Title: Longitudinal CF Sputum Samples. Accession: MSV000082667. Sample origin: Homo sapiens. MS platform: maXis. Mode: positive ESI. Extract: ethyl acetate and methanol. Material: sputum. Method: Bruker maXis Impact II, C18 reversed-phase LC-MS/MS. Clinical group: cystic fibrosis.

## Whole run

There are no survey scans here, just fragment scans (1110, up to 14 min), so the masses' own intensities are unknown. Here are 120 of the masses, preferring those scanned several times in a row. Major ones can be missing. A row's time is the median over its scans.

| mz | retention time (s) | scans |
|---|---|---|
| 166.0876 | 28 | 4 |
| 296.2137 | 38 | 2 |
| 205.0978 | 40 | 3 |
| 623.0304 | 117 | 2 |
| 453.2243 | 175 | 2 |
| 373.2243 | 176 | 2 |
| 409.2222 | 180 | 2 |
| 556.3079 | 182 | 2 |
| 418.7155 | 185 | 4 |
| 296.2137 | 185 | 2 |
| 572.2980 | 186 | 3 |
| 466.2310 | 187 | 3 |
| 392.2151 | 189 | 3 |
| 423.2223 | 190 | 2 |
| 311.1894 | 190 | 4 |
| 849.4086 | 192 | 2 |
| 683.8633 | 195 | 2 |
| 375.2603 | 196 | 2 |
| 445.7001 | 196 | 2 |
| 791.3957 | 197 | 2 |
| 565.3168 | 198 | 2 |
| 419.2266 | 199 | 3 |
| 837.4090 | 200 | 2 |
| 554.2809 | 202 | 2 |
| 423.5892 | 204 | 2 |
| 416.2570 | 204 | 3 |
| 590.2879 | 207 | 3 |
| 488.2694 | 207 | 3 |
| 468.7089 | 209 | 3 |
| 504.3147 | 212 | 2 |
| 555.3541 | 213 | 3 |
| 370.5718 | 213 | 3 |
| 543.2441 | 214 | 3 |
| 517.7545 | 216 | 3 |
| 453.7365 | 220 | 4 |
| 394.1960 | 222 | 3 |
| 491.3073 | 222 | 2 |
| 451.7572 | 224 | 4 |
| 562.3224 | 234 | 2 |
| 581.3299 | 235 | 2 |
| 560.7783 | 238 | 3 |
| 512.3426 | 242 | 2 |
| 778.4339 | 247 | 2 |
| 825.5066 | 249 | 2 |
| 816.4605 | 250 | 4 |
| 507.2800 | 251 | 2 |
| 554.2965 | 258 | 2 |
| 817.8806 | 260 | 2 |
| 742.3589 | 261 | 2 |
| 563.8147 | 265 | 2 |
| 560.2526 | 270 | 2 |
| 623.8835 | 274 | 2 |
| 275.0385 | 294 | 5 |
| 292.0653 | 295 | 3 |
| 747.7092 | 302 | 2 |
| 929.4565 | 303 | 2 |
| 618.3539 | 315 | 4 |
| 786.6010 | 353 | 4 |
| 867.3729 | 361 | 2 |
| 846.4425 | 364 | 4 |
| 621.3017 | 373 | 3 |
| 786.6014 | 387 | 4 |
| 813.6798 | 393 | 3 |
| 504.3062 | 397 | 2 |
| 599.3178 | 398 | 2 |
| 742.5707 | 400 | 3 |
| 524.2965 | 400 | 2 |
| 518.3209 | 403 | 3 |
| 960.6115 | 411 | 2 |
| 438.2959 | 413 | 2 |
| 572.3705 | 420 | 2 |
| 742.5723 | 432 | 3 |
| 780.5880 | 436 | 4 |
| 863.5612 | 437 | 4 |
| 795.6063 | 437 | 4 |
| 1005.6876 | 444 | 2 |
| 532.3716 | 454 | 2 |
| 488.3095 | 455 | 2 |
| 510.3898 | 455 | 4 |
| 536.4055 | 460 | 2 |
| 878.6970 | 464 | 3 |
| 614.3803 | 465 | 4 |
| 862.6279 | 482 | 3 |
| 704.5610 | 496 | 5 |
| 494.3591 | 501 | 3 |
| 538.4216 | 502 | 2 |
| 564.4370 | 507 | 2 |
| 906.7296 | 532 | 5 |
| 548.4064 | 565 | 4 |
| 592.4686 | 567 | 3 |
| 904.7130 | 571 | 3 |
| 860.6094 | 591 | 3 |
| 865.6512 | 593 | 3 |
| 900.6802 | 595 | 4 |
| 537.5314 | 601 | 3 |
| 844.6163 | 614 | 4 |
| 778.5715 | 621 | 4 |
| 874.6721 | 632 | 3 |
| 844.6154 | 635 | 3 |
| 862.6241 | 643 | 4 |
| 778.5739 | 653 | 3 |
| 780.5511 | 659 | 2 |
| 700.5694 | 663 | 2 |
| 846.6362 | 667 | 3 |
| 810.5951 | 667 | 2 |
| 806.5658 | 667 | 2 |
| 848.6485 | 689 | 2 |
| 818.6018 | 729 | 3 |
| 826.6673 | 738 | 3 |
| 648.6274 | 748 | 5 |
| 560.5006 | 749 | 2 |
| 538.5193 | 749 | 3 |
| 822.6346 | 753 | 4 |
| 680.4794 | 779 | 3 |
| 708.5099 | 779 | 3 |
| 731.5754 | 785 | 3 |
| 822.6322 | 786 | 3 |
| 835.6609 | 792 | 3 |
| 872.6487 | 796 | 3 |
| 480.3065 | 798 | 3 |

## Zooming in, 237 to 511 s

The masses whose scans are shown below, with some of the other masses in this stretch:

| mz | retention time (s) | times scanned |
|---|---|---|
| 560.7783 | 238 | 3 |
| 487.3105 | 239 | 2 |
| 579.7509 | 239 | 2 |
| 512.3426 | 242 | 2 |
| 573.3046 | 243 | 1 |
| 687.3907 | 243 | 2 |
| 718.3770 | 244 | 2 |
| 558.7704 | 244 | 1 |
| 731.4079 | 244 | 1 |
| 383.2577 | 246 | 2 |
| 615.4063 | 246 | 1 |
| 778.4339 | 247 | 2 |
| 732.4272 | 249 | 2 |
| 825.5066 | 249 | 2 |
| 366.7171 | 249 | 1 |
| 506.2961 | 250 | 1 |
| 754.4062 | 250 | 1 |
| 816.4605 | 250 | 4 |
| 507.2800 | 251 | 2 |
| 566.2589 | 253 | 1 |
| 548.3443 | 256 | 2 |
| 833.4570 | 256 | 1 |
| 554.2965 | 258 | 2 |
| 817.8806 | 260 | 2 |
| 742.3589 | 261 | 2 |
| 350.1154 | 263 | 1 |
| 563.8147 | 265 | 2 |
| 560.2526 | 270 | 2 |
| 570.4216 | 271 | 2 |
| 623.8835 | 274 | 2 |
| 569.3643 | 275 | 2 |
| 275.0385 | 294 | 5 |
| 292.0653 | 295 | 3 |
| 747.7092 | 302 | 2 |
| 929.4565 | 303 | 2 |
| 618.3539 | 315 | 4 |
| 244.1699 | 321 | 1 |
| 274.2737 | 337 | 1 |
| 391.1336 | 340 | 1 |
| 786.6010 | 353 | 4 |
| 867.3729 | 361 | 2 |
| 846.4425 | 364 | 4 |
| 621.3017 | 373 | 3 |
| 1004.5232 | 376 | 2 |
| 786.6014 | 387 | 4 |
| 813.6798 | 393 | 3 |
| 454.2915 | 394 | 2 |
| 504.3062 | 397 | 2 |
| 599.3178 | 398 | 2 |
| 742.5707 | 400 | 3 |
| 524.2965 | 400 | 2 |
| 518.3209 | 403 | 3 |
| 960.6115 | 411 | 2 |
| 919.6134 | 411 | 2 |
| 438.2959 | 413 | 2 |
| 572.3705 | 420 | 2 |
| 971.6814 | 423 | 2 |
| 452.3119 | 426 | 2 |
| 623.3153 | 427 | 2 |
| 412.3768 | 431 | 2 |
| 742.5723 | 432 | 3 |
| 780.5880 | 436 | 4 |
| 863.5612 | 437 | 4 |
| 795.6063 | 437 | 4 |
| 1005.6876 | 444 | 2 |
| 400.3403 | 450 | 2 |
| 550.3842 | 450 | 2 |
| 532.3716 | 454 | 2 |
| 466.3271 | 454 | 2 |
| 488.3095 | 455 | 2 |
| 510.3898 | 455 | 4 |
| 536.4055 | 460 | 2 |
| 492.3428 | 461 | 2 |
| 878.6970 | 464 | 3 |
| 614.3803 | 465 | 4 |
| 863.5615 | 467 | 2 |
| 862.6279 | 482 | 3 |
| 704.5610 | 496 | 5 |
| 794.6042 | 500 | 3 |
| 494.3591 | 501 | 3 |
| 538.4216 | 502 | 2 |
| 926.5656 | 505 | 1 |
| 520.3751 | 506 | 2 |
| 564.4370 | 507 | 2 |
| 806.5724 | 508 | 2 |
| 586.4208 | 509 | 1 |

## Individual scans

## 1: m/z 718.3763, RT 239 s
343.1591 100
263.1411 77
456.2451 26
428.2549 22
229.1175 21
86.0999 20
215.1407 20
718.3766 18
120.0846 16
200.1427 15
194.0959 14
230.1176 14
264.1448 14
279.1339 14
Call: C34H52N7O10+; most likely C34H51N7O10 as [M+H]+. No structure assigned. A better scan would help confirm this. (p = 0.86).
Annotated peaks: 194.0959 C14H12N+ | 200.1427 C14H18N+ | 215.1407 C13H17N3+• | 230.1176 C14H16NO2+ | 718.3766 C34H52N7O10+ precursor

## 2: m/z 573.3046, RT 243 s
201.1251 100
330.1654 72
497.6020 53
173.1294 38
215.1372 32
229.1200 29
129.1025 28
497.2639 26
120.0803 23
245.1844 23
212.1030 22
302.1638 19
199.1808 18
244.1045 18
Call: By mass alone: 129.1025 C6H13N2O+, 120.0803 C8H10N+. Possible markers: 120.0803 (phenylalanine immonium).

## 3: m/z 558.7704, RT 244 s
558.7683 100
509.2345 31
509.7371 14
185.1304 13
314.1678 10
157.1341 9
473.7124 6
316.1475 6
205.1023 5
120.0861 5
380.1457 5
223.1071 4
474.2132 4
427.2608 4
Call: By mass alone: 157.1341 C8H17N2O+.

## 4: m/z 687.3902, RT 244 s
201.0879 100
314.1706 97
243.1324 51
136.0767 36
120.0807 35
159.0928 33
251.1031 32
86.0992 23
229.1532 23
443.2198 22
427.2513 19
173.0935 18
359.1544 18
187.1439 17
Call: C31H55N6O11+; most likely C31H54N6O11 as [M+H]+. No structure assigned. A better scan would help confirm this. (p = 0.92).
Annotated peaks: 120.0807 C8H10N+ | 173.0935 C10H11N3+• | 187.1439 C9H19N2O2+ | 229.1532 C11H21N2O3+ | 243.1324 C11H19N2O4+ | 314.1706 C14H24N3O5+ | 443.2198 C17H35N2O11+

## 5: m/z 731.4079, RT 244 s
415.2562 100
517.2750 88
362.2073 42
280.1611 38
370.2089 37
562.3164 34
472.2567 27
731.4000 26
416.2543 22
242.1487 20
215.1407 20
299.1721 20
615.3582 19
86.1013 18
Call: C35H55N8O9+; most likely C35H54N8O9 as [M+H]+. No structure assigned. A better scan would help confirm this. (p = 0.74).
Annotated peaks: 215.1407 C13H17N3+• | 242.1487 C11H20N3O3+ | 280.1611 C9H22N5O5+ | 472.2567 C24H34N5O5+ | 731.4000 C35H55N8O9+ precursor

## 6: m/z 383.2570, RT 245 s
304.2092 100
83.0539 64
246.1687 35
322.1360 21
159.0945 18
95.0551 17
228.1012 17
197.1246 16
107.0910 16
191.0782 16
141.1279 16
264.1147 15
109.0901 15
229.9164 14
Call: By mass alone: 141.1279 C9H17O+.

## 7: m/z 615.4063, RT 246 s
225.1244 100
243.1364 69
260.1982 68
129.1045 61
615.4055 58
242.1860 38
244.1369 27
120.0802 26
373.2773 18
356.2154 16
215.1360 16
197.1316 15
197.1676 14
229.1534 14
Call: C29H55N6O8+; most likely C29H54N6O8 as [M+H]+. No structure assigned. (p = 0.90).
Annotated peaks: 120.0802 C8H10N+ | 197.1316 C15H17+ | 225.1244 C11H17N2O3+ | 229.1534 C11H21N2O3+ | 242.1860 C12H24N3O2+ | 373.2773 C18H37N4O4+ | 615.4055 C29H55N6O8+ precursor

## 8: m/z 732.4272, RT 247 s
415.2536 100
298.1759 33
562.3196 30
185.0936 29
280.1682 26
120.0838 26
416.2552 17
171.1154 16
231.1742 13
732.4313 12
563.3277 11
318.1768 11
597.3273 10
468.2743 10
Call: C36H58N7O9+; most likely C36H57N7O9 as [M+H]+. No structure assigned. A better scan would help confirm this. (p = 0.85).
Annotated peaks: 171.1154 C13H15+ | 185.0936 C11H11N3+• | 231.1742 C16H23O+ | 280.1682 C19H22NO+ | 318.1768 C12H24N5O5+ | 415.2536 C19H35N4O6+ | 563.3277 C30H47N2O8+ | 597.3273 C32H45N4O7+ | 732.4313 C36H58N7O9+ precursor

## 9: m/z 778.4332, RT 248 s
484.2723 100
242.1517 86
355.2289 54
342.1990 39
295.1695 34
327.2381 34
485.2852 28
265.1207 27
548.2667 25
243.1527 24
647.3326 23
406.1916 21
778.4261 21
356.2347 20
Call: C37H60N7O11+; most likely C37H59N7O11 as [M+H]+. No structure assigned. A better scan would help confirm this. (p = 0.86).
Annotated peaks: 327.2381 C16H31N4O3+ | 778.4261 C37H60N7O11+ precursor

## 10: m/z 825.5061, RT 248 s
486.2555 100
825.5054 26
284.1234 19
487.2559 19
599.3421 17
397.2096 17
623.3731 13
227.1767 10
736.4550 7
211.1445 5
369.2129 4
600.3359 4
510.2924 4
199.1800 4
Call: Ion formula probably C39H69N8O11+. (p = 0.76).
Annotated peaks: 211.1445 C11H19N2O2+ | 736.4550 C36H62N7O9+ (C3H7NO2 lost) | 825.5054 C39H69N8O11+ precursor

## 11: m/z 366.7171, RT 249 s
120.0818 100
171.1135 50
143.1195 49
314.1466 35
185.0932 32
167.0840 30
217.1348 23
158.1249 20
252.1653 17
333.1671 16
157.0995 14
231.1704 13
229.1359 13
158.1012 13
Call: No annotation.

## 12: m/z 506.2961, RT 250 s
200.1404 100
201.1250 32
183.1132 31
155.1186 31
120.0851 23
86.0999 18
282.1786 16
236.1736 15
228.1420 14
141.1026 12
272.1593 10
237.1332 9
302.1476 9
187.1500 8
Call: Ion formula probably C25H40N5O6+. (p = 0.59).
Annotated peaks: 141.1026 C7H13N2O+ | 155.1186 C8H15N2O+ | 183.1132 C9H15N2O2+ | 201.1250 C12H15N3+• | 236.1736 C13H22N3O+ | 272.1593 C12H22N3O4+ | 302.1476 C16H20N3O3+

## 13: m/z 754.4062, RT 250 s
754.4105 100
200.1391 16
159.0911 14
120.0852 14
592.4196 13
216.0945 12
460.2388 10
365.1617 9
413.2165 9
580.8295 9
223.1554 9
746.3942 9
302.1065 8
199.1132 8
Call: Elutes with scan 8, and together they fit one molecule, C36H57N7O9, as [M+H]+ there and [M+Na]+ here. So this ion is probably C36H57N7NaO9+.
Annotated peaks: 159.0911 C10H11N2+ | 223.1554 C11H19N4O+ | 754.4105 C36H57N7NaO9+ precursor

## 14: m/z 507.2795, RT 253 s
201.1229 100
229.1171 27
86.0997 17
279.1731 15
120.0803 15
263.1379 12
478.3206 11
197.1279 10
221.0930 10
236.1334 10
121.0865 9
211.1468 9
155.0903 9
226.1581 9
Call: Ion formula probably C25H39N4O7+. (p = 0.82).
Chance of each structure for C25H38N4O7 [M+H]+: CC(C)CC(NC(=O)C(NC(=O)C(N)CCC(=O)O)C(C)C)C(=O)NC(Cc1ccccc1)C(=O)O: 14% | none of these: 86%
Annotated peaks: 120.0803 C8H10N+ | 121.0865 C5H13O3+ | 197.1279 C10H17N2O2+ | 201.1229 C9H17N2O3+ | 211.1468 C16H19+ | 221.0930 C11H13N2O3+ | 226.1581 C16H20N+ | 229.1171 C10H17N2O4+ | 263.1379 C14H19N2O3+ | 279.1731 C20H23O+

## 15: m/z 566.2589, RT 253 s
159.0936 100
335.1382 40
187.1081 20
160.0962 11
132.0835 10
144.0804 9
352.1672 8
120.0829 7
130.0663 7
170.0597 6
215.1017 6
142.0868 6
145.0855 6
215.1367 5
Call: C29H36N5O7+; most likely C29H35N5O7 as [M+H]+. No structure assigned. Much of the strong signal is not assigned to this ion.

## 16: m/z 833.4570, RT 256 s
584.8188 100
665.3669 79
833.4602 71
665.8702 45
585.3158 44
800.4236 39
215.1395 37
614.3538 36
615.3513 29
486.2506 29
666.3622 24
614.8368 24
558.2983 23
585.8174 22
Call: Not annotated.

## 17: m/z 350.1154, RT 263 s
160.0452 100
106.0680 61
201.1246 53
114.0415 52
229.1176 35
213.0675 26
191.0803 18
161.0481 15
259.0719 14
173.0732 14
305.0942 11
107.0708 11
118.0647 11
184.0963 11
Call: The ion is C16H20N3O4S+. (p = 1.00).
Annotated peaks: 106.0680 C4H12NS+ | 118.0647 C8H8N+ | 173.0732 C7H13N2OS+ | 184.0963 C9H14NO3+ | 191.0803 C10H11N2O2+ | 201.1246 C12H15N3+• | 213.0675 C9H13N2O2S+ | 229.1176 C10H17N2O4+ | 259.0719 C13H11N2O4+ (C3H9NS lost) | 305.0942 C15H17N2O3S+ (CH3NO lost)

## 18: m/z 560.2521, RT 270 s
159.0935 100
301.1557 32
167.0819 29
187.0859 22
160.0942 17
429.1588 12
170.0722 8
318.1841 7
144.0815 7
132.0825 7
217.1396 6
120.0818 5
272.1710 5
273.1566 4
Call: C27H38N5O6S+; most likely C27H37N5O6S as [M+H]+. No structure assigned. A better scan would help confirm this. (p = 0.70).
Annotated peaks: 144.0815 C10H10N+ | 159.0935 C7H15N2S+ | 167.0819 C8H11N2O2+ | 187.0859 C11H11N2O+ | 272.1710 C11H22N5O3+

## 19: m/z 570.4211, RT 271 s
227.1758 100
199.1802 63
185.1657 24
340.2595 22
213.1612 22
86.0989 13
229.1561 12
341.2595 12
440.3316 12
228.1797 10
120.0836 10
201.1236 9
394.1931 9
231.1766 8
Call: Ion formula probably C29H56N5O6+. (p = 0.82).
Chance of each structure for C29H55N5O6 [M+H]+: CC(C)CC(N)C(=O)NC(C(=O)NC(CC(C)C)C(=O)NC(CC(C)C)C(=O)NC(CC(C)C)C(=O)O)C(C)C: 12% | CCC(C)C(N)C(=O)NC(C(=O)NC(C(=O)NC(C(=O)NC(C(=O)O)C(C)C)C(C)CC)C(C)CC)C(C)CC: 6% | CCC(C)C(N)C(=O)NC(C(=O)NC(C(=O)NC(C(=O)NC(C(=O)O)C(C)CC)C(C)CC)C(C)CC)C(C)C: 6% | CCC(C)C(NC(=O)C(N)CC(C)C)C(=O)NC(C(=O)NC(C(=O)NC(C(=O)O)C(C)C)C(C)CC)C(C)CC (in silico): 4% | none of these: 72%
Annotated peaks: 185.1657 C10H21N2O+ | 199.1802 C11H23N2O+ | 201.1236 C9H17N2O3+ | 227.1758 C12H23N2O2+ | 229.1561 C14H19N3+• | 340.2595 C18H34N3O3+ | 440.3316 C23H44N4O4+•

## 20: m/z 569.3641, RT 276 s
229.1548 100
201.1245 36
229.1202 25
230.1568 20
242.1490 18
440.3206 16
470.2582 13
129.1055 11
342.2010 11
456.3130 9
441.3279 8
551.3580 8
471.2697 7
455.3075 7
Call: Ion formula probably C27H49N6O7+. A better scan would help confirm this. (p = 0.80).
Annotated peaks: 201.1245 C12H15N3+• | 229.1548 C11H21N2O3+ | 242.1490 C11H20N3O3+ | 342.2010 C16H28N3O5+ | 440.3206 C22H42N5O4+ | 455.3075 C24H43N2O6+ | 470.2582 C21H36N5O7+ (C6H13N lost) | 471.2697 C24H35N6O4+

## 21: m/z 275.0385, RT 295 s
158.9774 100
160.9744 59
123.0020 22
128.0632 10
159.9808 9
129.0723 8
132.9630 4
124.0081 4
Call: Ion formula probably C16H13Cl2+. A better scan would help confirm this.

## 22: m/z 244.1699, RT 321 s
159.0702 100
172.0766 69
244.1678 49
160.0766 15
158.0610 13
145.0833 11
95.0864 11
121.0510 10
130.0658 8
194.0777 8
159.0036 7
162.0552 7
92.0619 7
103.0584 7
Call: Ion formula probably C16H22NO+. A better scan would help confirm this.

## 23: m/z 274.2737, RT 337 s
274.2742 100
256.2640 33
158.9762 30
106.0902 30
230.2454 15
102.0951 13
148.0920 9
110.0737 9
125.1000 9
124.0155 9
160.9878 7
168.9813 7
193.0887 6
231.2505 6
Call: The ion is C16H36NO2+.

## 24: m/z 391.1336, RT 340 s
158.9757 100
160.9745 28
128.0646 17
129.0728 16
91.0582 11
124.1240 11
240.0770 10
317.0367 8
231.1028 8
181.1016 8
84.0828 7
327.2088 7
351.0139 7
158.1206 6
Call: C21H25Cl2N2O+; most likely C21H24Cl2N2O as [M+H]+. No structure assigned. (p = 0.79).
Annotated peaks: 158.9757 C7H5Cl2+ | 181.1016 C14H13+

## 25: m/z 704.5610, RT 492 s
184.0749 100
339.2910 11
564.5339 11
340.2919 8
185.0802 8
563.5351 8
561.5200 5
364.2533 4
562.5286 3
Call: Ion formula probably C39H79NO7P+. (p = 0.87). Class: Glycerophospholipids.
Annotated peaks: 184.0749 C12H10NO+ | 561.5200 C37H69O3+ | 563.5351 C37H71O3+ | 564.5339 C36H70NO3+

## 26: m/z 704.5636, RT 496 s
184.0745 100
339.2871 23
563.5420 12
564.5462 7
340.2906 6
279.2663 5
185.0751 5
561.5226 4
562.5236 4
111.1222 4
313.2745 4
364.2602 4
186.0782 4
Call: Ion formula probably C39H79NO7P+. (p = 0.87). Class: Glycerophospholipids.
Annotated peaks: 279.2663 C19H35O+ | 339.2871 C21H39O3+ | 561.5226 C37H69O3+ | 563.5420 C37H71O3+

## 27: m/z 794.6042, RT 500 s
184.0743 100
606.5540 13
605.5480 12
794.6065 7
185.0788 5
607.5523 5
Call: Tentatively the lipid PC O-38:5 (C46H84NO7P, [M+H]+). A better scan would help confirm this. (p = 0.58).
Annotated peaks: 605.5480 C39H73O4+ | 606.5540 C35H77NO4P+ | 794.6065 C46H85NO7P+ precursor

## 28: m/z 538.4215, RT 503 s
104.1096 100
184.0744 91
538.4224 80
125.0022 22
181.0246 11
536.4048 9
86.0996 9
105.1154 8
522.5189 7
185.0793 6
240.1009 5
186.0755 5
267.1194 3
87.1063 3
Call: The ion is C28H61NO6P+.

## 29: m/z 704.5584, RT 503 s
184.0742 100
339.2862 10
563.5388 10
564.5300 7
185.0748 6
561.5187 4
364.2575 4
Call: Ion formula probably C39H79NO7P+. (p = 0.87). Class: Glycerophospholipids.
Annotated peaks: 339.2862 C21H39O3+ | 563.5388 C37H71O3+ | 564.5300 C36H70NO3+

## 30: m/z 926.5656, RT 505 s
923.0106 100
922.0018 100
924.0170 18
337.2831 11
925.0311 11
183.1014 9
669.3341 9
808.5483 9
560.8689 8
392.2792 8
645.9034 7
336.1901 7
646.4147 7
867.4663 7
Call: Ion formula probably C47H86NNaO13P+. Another ion of the same compound would help confirm this. Much of the strong signal is not assigned to this ion.

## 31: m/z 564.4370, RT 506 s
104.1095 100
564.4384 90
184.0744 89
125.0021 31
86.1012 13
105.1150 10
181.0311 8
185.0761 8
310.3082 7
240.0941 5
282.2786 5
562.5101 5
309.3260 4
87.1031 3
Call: Ion formula probably C30H63NO6P+. A better scan would help confirm this.

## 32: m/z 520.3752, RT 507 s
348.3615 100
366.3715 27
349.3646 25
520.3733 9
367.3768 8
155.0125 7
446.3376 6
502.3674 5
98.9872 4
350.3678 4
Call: Probably LPE O-22:2, C27H54NO6P, as [M+H]+. (p = 0.89).
Annotated peaks: 348.3615 C24H46N+ | 366.3715 C24H48NO+ | 446.3376 C24H49NO4P+ (C3H6O2 lost) | 502.3674 C27H53NO5P+ (H2O lost) | 520.3733 C27H55NO6P+ precursor

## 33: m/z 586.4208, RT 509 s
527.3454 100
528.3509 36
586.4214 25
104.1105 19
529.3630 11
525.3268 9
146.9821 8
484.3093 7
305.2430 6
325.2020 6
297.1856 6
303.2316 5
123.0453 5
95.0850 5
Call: Probably LPC O-22:1, C30H62NO6P, as [M+Na]+. (p = 0.75).
Annotated peaks: 95.0850 C7H11+ | 146.9821 C2H5NaO4P+ | 303.2316 C20H31O2+ | 305.2430 C18H34NaO2+ | 527.3454 C27H53NaO6P+ (C3H9N lost) | 529.3630 C27H55NaO6P+ (C3H7N lost) | 586.4214 C30H62NNaO6P+ precursor

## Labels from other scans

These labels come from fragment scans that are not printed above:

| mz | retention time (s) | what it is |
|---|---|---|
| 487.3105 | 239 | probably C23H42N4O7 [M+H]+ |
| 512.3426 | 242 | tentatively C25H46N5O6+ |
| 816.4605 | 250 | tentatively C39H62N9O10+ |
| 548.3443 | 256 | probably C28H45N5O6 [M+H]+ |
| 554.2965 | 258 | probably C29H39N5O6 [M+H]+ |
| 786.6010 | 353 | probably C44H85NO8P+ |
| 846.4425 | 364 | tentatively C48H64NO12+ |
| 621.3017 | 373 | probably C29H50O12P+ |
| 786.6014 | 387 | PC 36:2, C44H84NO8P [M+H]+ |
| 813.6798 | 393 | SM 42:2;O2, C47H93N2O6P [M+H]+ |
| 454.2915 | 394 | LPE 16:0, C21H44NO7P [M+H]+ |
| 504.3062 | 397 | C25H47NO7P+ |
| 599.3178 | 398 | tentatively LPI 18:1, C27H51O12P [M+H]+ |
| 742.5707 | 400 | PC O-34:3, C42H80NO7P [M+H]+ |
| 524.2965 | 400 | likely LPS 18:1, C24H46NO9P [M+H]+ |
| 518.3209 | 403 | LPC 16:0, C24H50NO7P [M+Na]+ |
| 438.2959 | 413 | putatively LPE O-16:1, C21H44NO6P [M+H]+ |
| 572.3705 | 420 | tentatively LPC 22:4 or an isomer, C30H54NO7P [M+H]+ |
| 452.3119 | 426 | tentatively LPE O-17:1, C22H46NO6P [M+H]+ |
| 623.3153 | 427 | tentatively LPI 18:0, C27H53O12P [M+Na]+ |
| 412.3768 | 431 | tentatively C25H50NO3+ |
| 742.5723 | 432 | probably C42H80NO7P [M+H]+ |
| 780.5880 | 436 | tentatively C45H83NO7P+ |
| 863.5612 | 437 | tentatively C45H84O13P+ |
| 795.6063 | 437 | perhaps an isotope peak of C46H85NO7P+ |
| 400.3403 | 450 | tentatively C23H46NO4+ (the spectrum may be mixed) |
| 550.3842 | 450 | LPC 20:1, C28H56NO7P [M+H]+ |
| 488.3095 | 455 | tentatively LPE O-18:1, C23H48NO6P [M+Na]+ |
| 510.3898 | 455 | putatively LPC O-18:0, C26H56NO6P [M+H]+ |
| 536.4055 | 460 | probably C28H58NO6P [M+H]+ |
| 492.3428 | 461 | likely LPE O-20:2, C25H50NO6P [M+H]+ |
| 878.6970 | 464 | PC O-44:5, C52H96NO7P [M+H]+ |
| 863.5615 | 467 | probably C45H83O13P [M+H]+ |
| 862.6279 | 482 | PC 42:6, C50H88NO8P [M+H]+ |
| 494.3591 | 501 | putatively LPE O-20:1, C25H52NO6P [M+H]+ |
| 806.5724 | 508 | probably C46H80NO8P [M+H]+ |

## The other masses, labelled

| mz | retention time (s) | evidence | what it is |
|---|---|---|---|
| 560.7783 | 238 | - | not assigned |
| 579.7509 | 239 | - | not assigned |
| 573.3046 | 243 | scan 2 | not assigned |
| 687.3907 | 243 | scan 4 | probably C31H54N6O11 [M+H]+ |
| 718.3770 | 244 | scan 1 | probably C34H51N7O10 [M+H]+ |
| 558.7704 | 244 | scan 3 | not assigned |
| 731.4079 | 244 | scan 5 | probably C35H54N8O9 [M+H]+ |
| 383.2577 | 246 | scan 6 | not assigned |
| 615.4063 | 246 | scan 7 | probably C29H54N6O8 [M+H]+ |
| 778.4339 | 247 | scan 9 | probably C37H59N7O11 [M+H]+ |
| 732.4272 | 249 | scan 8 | probably C36H57N7O9 [M+H]+ |
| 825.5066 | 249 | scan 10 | tentatively C39H69N8O11+ |
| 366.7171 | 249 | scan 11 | not assigned |
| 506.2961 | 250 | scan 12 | tentatively C25H40N5O6+ |
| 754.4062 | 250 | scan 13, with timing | probably [M+Na]+ of the molecule that gives 732.4272 (C36H57N7O9) |
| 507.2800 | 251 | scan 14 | tentatively C25H39N4O7+ |
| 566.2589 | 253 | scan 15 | probably C29H35N5O7 [M+H]+ (the spectrum may be mixed) |
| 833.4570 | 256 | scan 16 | not assigned |
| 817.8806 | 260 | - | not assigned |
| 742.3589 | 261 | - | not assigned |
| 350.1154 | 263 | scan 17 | C16H20N3O4S+ |
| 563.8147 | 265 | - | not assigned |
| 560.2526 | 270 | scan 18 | probably C27H37N5O6S [M+H]+ |
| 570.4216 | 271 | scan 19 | tentatively C29H56N5O6+ |
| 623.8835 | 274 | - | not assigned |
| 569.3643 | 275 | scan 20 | tentatively C27H49N6O7+ |
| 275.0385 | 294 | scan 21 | tentatively C16H13Cl2+ |
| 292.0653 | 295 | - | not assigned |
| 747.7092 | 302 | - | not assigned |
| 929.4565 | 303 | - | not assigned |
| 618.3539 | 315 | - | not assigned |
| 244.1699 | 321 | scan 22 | tentatively C16H22NO+ |
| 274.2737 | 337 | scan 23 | probably C16H36NO2+ |
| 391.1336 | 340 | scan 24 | probably C21H24Cl2N2O [M+H]+ |
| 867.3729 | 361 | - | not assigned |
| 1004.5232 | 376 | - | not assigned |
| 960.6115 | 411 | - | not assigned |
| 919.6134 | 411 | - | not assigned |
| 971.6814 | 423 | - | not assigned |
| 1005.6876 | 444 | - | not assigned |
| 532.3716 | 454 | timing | probably [M+Na]+ of the molecule that gives 510.3898 (putatively LPC O-18:0) |
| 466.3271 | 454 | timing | probably [M+H]+ of the molecule that gives 488.3095 (tentatively LPE O-18:1) |
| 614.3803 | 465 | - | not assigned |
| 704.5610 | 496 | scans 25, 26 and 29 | tentatively C39H79NO7P+ |
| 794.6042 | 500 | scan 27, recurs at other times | tentatively PC O-38:5, C46H84NO7P [M+H]+ (perhaps background, or a peak's tail) |
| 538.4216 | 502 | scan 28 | probably C28H61NO6P+ |
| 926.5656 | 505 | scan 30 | tentatively C47H86NNaO13P+ (the spectrum may be mixed) |
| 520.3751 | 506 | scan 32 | likely LPE O-22:2, C27H54NO6P [M+H]+ |
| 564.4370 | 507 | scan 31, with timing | probably [M+H]+ of the molecule that gives 586.4208 (likely LPC O-22:1) |
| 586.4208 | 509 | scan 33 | likely LPC O-22:1, C30H62NO6P [M+Na]+ |

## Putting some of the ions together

- At 249 s, 2 masses probably come from one molecule, C36H57N7O9: 732.4272 [M+H]+ and 754.4062 [M+Na]+.
- At 455 s, 2 masses probably come from one molecule, tentatively LPE O-18:1 (C23H48NO6P): 488.3095 [M+Na]+ and 466.3271 [M+H]+.
- At 455 s, 2 masses probably come from one molecule, putatively LPC O-18:0 (C26H56NO6P): 510.3898 [M+H]+ and 532.3716 [M+Na]+.
- At 509 s, 2 masses probably come from one molecule, likely LPC O-22:1 (C30H62NO6P): 586.4208 [M+Na]+ and 564.4370 [M+H]+.